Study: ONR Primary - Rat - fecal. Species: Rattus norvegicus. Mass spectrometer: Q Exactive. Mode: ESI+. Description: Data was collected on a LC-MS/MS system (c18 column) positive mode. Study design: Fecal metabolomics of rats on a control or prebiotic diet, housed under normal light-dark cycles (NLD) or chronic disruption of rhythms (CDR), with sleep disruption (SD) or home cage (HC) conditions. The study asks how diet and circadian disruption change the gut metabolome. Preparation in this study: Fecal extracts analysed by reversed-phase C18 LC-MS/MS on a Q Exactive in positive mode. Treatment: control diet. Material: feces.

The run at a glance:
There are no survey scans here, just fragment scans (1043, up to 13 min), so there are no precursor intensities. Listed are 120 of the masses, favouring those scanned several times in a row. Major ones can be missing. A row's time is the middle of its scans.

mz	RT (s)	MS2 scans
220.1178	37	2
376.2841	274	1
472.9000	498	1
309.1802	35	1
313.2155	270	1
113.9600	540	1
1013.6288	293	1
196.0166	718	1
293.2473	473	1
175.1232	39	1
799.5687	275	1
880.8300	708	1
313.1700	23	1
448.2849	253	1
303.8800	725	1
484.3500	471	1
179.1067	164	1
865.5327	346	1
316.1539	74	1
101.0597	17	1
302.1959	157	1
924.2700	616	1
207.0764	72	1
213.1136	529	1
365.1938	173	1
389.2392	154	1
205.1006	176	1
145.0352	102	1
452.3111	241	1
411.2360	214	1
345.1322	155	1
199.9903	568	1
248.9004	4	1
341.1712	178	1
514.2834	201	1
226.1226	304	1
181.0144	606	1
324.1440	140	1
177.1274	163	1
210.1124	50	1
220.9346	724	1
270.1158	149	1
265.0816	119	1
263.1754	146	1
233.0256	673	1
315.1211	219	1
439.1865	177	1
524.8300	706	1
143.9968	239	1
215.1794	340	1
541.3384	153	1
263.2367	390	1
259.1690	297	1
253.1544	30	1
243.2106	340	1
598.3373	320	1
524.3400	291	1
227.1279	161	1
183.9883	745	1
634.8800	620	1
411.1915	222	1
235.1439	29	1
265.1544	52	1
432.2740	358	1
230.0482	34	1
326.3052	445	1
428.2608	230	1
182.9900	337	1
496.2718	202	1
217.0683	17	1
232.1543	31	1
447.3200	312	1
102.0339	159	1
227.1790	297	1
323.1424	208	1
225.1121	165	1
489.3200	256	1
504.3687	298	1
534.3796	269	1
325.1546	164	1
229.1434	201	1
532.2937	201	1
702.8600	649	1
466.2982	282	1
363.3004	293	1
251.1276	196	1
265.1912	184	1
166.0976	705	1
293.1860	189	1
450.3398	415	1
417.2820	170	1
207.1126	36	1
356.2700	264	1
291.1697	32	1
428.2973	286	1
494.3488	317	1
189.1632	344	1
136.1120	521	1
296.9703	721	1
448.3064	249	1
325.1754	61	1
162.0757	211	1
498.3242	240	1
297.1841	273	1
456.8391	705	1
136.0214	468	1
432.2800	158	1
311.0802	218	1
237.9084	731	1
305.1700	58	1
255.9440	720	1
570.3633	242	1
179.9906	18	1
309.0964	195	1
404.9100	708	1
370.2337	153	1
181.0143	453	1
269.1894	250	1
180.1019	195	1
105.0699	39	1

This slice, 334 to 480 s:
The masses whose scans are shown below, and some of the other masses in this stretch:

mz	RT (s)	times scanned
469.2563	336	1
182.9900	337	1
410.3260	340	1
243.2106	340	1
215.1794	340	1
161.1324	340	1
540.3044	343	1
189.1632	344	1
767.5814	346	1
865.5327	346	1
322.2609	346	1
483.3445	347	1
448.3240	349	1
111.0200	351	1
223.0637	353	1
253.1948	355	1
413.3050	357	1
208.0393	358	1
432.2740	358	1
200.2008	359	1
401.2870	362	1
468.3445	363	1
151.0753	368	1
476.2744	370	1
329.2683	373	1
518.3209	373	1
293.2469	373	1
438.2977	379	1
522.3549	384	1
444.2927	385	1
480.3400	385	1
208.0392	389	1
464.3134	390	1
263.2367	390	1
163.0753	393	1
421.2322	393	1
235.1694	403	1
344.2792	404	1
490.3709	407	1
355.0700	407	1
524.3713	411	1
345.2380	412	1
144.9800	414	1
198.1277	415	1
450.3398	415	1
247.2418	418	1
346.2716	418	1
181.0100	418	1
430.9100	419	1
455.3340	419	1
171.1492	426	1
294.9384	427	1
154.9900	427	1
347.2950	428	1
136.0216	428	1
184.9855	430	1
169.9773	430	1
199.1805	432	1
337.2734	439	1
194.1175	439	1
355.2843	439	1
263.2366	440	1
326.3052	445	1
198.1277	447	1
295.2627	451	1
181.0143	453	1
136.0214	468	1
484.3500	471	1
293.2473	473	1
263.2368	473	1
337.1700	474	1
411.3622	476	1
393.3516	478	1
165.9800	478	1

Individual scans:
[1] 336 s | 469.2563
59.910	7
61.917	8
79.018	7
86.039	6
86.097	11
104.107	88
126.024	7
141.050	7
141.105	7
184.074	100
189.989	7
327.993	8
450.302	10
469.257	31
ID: Small ions: 104.107 C5H14NO+, 86.097 C5H12N+, 79.018 C5H3O+.

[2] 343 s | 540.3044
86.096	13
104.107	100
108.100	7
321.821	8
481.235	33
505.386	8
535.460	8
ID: Ion C26H48NNaO7P+, likely [M+Na]+ of C26H48NO7P; structure open. Class: Glycerophospholipids.
Annotated peaks:
  481.235: C23H39NaO7P+ (C3H9N lost)
  104.107: C5H14NO+
  86.096: C5H12N+

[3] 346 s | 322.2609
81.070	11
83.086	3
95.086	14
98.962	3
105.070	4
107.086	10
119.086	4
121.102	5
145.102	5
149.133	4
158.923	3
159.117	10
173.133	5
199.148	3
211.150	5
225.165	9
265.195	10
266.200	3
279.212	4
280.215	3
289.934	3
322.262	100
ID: Ion formula probably C24H33+. The selected precursor is its M+1 isotope peak.

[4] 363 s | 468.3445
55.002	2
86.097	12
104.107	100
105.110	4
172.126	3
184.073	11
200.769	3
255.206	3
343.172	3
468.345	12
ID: Probably LPC O-15:0, C23H50NO6P, as [M+H]+.
Annotated peaks:
  468.345: precursor
  184.073: C5H15NO4P+
  104.107: C5H14NO+
  86.097: C5H12N+

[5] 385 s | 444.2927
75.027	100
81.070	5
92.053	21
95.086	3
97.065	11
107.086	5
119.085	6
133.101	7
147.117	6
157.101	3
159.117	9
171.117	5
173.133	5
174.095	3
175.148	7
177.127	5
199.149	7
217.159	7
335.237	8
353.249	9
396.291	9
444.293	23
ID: Ranked ion formulas (unconfirmed): C27H42NO2S+ 0.56. Under C27H42NO2S+: fragment formulas: 396.291 C26H38NO2+, 353.249 C24H33O2+, 335.237 C24H31O+, 217.159 C15H21O+, 199.149 C15H19+, 177.127 C12H17O+, 175.148 C13H19+, 173.133 C13H17+, 171.117 C13H15+, 159.117 C12H15+, 147.117 C11H15+, 133.101 C10H13+, 119.085 C9H11+, 107.086 C8H11+, 97.065 C6H9O+, 92.053 C3H10NS+, 81.070 C6H9+, 75.027 C3H7S+.

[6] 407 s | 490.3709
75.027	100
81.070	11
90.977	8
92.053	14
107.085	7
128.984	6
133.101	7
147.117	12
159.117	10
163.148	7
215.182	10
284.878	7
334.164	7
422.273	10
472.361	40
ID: Ion formula probably C24H53NNaO7+. Another ion of the same compound would help confirm this. Much of the strong signal is not assigned to this ion.

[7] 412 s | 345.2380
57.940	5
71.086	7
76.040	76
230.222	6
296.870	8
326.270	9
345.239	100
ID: Ion formula probably C17H33N2O5+.
Chance of each structure for C17H32N2O5 [M+H]+:
  2-[(2-dodecoxy-2-oxoethyl)carbamoylamino]acetic acid, CCCCCCCCCCCCOC(=O)CNC(=O)NCC(=O)O, p=0.22
  not listed, p=0.78
Annotated peaks:
  345.239: precursor
  76.040: C2H6NO2+
  71.086: C5H11+

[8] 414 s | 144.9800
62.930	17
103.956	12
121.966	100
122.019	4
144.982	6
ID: Likely inorganic or metal-containing ion. This scan alone may not settle the call.

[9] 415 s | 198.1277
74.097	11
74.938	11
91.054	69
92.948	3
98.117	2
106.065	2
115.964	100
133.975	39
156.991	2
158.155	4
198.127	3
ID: The ion is C14H16N+. Much of the strong signal is not assigned to this ion.

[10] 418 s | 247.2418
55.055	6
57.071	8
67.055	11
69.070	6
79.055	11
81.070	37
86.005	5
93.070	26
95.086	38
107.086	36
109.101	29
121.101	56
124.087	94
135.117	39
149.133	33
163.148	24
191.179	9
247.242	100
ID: The ion is C18H31+.
Chance of each structure:
  octadeca-7,9,12-trien-6-ol, CCCCCC=CCC=CC=CC(O)CCCCC as [M+H-H2O]+, p=0.16
  octadeca-9,12,15-trien-8-ol, CCC=CCC=CCC=CC(O)CCCCCCC as [M+H-H2O]+, p=0.08
  octadeca-3,6,9,12-tetraene, CCC=CCC=CCC=CCC=CCCCCC as [M+H]+, p=0.06
  not listed, p=0.70
Annotated peaks:
  247.242: precursor
  191.179: C14H23+ (C4H8 lost)
  163.148: C12H19+ (C6H12 lost)
  149.133: C11H17+ (C7H14 lost)
  135.117: C10H15+
  121.101: C9H13+
  109.101: C8H13+
  107.086: C8H11+
  95.086: C7H11+
  93.070: C7H9+
  81.070: C6H9+
  79.055: C6H7+
  69.070: C5H9+
  67.055: C5H7+
  57.071: C4H9+
  55.055: C4H7+

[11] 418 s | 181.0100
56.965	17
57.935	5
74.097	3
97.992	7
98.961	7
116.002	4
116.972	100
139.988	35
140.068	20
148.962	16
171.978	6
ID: Likely inorganic or metal-containing ion.

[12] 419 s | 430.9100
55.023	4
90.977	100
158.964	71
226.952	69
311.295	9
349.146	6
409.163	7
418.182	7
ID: Likely salt cluster ion.

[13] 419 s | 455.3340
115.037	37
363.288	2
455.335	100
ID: Ion C24H48NaO6+, likely [M+Na]+ of C24H48O6; structure open.
Annotated peaks:
  455.335: precursor
  363.288: C21H40NaO3+ (C3H8O3 lost)
  115.037: C3H8NaO3+

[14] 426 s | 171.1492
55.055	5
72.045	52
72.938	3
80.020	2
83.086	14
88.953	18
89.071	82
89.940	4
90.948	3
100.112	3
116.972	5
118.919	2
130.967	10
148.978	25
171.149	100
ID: [M+H]+ of C9H18N2O; best candidate, uncertain: 3-Cyclohexyl-1,1-dimethylurea, CN(C)C(=O)NC1CCCCC1.
Chance of each structure for C9H18N2O [M+H]+:
  3-Cyclohexyl-1,1-dimethylurea, CN(C)C(=O)NC1CCCCC1, p=0.58
  not listed, p=0.42
Annotated peaks:
  171.149: precursor
  89.071: C3H9N2O+ (C6H10 lost)
  83.086: C6H11+ (C3H8N2O lost)
  72.045: C3H6NO+ (C6H13N lost)
  55.055: C4H7+

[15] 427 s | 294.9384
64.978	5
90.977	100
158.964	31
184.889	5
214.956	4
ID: Likely salt cluster ion.

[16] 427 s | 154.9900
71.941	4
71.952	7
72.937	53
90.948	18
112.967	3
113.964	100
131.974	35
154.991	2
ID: Likely inorganic or metal-containing ion.

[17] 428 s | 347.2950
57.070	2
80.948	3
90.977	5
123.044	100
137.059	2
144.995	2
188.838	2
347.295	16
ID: Ion formula probably C23H39O2+.
Annotated peaks:
  347.295: precursor
  123.044: C7H7O2+

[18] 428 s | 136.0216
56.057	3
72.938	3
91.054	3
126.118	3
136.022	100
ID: Ion formula probably C7H6NS+.

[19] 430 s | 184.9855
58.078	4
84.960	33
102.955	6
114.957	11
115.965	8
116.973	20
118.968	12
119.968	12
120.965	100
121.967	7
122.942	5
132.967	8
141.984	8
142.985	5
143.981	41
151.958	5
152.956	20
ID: Likely inorganic or metal-containing ion.

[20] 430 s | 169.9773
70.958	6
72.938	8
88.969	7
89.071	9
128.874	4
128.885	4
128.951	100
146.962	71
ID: Likely inorganic or metal-containing ion.

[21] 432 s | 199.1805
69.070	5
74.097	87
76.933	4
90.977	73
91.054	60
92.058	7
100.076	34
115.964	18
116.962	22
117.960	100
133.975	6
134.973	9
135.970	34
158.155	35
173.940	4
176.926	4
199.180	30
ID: Ion formula probably C11H23N2O+. Much of the strong signal is not assigned to this ion.

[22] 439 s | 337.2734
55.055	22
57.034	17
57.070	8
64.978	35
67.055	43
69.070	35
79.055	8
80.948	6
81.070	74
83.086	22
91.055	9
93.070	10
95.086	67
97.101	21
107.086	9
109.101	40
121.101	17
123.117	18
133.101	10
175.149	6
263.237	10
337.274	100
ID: Tentatively the lipid MG 18:2 (C21H38O4, [M+H-H2O]+).
Annotated peaks:
  337.274: precursor
  263.237: C18H31O+ (C3H6O2 lost)
  175.149: C13H19+
  133.101: C10H13+
  123.117: C9H15+
  121.101: C9H13+
  109.101: C8H13+
  107.086: C8H11+
  97.101: C7H13+
  95.086: C7H11+
  93.070: C7H9+
  91.055: C7H7+
  83.086: C6H11+
  81.070: C6H9+
  79.055: C6H7+
  69.070: C5H9+
  67.055: C5H7+
  57.070: C4H9+
  57.034: C3H5O+
  55.055: C4H7+

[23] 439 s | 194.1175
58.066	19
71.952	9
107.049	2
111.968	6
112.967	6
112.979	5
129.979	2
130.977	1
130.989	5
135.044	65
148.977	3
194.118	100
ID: Ion C11H16NO2+, likely [M]+ of C11H16NO2; structure open.
Chance of each structure for C11H16NO2 [M]+:
  (4-carboxyphenyl)methyl-trimethylazanium, C[N+](C)(C)Cc1ccc(C(=O)O)cc1, p=0.48
  (3-carboxyphenyl)methyl-trimethylazanium, C[N+](C)(C)Cc1cccc(C(=O)O)c1, p=0.03
  not listed, p=0.49
Annotated peaks:
  194.118: precursor
  135.044: C8H7O2+ (C3H9N lost)
  58.066: C3H8N+

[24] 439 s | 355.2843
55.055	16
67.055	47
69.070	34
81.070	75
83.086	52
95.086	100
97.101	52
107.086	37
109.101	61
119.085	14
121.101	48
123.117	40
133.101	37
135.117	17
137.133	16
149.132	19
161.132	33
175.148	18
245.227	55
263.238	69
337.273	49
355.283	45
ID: Elutes with scan 22, and together they fit one molecule, C21H38O4, as [M+H-H2O]+ there and [M+H]+ here. That would make the ion C21H39O4+.
Annotated peaks:
  355.283: precursor
  337.273: C21H37O3+ (H2O lost)
  263.238: C18H31O+ (C3H8O3 lost)
  245.227: C18H29+
  175.148: C13H19+
  161.132: C12H17+
  149.132: C11H17+
  137.133: C10H17+
  135.117: C10H15+
  133.101: C10H13+
  123.117: C9H15+
  121.101: C9H13+
  119.085: C9H11+
  109.101: C8H13+
  107.086: C8H11+
  97.101: C7H13+
  95.086: C7H11+
  83.086: C6H11+
  81.070: C6H9+
  69.070: C5H9+
  67.055: C5H7+
  55.055: C4H7+

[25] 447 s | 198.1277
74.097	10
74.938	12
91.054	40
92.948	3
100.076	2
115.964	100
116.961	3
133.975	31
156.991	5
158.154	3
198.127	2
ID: The ion is C14H16N+. Much of the strong signal is not assigned to this ion.

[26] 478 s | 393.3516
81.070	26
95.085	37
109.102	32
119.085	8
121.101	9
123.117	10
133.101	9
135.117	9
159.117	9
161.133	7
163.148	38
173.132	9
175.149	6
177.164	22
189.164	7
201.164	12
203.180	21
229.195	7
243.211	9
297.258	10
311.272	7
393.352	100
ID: Ion formula probably C29H45+.
Annotated peaks:
  393.352: precursor
  311.272: C23H35+ (C6H10 lost)
  297.258: C22H33+ (C7H12 lost)
  243.211: C18H27+
  229.195: C17H25+
  203.180: C15H23+
  201.164: C15H21+
  189.164: C14H21+
  177.164: C13H21+
  173.132: C13H17+
  163.148: C12H19+
  161.133: C12H17+
  159.117: C12H15+
  135.117: C10H15+
  133.101: C10H13+
  123.117: C9H15+
  121.101: C9H13+
  119.085: C9H11+
  109.102: C8H13+
  95.085: C7H11+
  81.070: C6H9+

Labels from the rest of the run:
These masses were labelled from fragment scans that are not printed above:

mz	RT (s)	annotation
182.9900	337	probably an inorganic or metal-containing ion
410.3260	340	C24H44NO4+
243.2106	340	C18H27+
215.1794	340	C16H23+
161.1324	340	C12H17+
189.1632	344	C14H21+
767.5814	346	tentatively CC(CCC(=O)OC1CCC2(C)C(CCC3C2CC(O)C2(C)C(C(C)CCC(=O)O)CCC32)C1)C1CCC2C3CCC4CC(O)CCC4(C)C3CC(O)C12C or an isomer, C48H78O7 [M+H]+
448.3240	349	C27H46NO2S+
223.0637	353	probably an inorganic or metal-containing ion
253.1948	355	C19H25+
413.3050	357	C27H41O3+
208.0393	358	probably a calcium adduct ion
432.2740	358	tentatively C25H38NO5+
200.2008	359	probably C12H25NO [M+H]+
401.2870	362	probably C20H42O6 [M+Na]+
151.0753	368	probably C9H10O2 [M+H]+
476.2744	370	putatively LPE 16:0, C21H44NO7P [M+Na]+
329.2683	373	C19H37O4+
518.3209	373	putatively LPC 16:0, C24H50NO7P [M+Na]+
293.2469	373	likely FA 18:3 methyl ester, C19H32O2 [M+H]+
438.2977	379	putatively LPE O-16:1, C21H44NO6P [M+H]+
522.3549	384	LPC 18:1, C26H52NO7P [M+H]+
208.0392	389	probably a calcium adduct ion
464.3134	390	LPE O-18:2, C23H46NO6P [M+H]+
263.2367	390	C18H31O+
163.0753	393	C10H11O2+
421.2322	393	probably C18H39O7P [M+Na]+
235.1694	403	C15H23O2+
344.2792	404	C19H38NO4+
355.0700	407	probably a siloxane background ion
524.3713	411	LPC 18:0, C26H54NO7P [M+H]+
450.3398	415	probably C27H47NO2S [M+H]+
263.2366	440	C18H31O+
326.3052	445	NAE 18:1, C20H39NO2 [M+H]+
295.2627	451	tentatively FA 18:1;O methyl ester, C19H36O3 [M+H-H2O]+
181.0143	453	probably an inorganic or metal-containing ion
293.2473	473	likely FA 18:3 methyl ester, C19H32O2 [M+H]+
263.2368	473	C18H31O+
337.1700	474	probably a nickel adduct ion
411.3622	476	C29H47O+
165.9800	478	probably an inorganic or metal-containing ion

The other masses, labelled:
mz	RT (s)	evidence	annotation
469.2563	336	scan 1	no label
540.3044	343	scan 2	probably C26H48NO7P [M+Na]+
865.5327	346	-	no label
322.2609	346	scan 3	perhaps an isotope peak of C24H33+
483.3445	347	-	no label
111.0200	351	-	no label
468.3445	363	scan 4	likely LPC O-15:0, C23H50NO6P [M+H]+
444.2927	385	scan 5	no label
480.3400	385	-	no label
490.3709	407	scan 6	tentatively C24H53NNaO7+ (the spectrum may be mixed)
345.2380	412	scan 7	tentatively C17H33N2O5+
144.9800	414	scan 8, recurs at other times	probably an inorganic or metal-containing ion (perhaps background, or a peak's tail)
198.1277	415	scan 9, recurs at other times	probably C14H16N+ (the spectrum may be mixed) (perhaps background, or a peak's tail)
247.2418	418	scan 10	C18H31+
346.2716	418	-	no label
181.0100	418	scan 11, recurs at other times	probably an inorganic or metal-containing ion (perhaps background, or a peak's tail)
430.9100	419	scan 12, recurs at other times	probably a salt cluster ion (perhaps background, or a peak's tail)
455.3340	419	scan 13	probably C24H48O6 [M+Na]+
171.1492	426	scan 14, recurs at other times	tentatively 3-Cyclohexyl-1,1-dimethylurea, C9H18N2O [M+H]+ (perhaps background, or a peak's tail)
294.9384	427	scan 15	probably a salt cluster ion
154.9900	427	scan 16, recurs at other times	probably an inorganic or metal-containing ion (perhaps background, or a peak's tail)
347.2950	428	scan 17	tentatively C23H39O2+
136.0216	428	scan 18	tentatively C7H6NS+
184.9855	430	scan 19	probably an inorganic or metal-containing ion
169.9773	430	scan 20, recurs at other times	probably an inorganic or metal-containing ion (perhaps background, or a peak's tail)
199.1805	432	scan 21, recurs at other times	tentatively C11H23N2O+ (the spectrum may be mixed) (perhaps background, or a peak's tail)
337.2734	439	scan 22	tentatively MG 18:2, C21H38O4 [M+H-H2O]+
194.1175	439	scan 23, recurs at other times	probably C11H16NO2 [M]+ (perhaps background, or a peak's tail)
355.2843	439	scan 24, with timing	probably [M+H]+ of the molecule that gives 337.2734 (tentatively MG 18:2)
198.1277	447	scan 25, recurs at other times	probably C14H16N+ (the spectrum may be mixed) (perhaps background, or a peak's tail)
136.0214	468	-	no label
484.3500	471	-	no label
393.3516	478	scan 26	tentatively C29H45+

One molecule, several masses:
- At 439 s, 2 masses probably come from one molecule, tentatively MG 18:2 (C21H38O4): 337.2734 [M+H-H2O]+ and 355.2843 [M+H]+.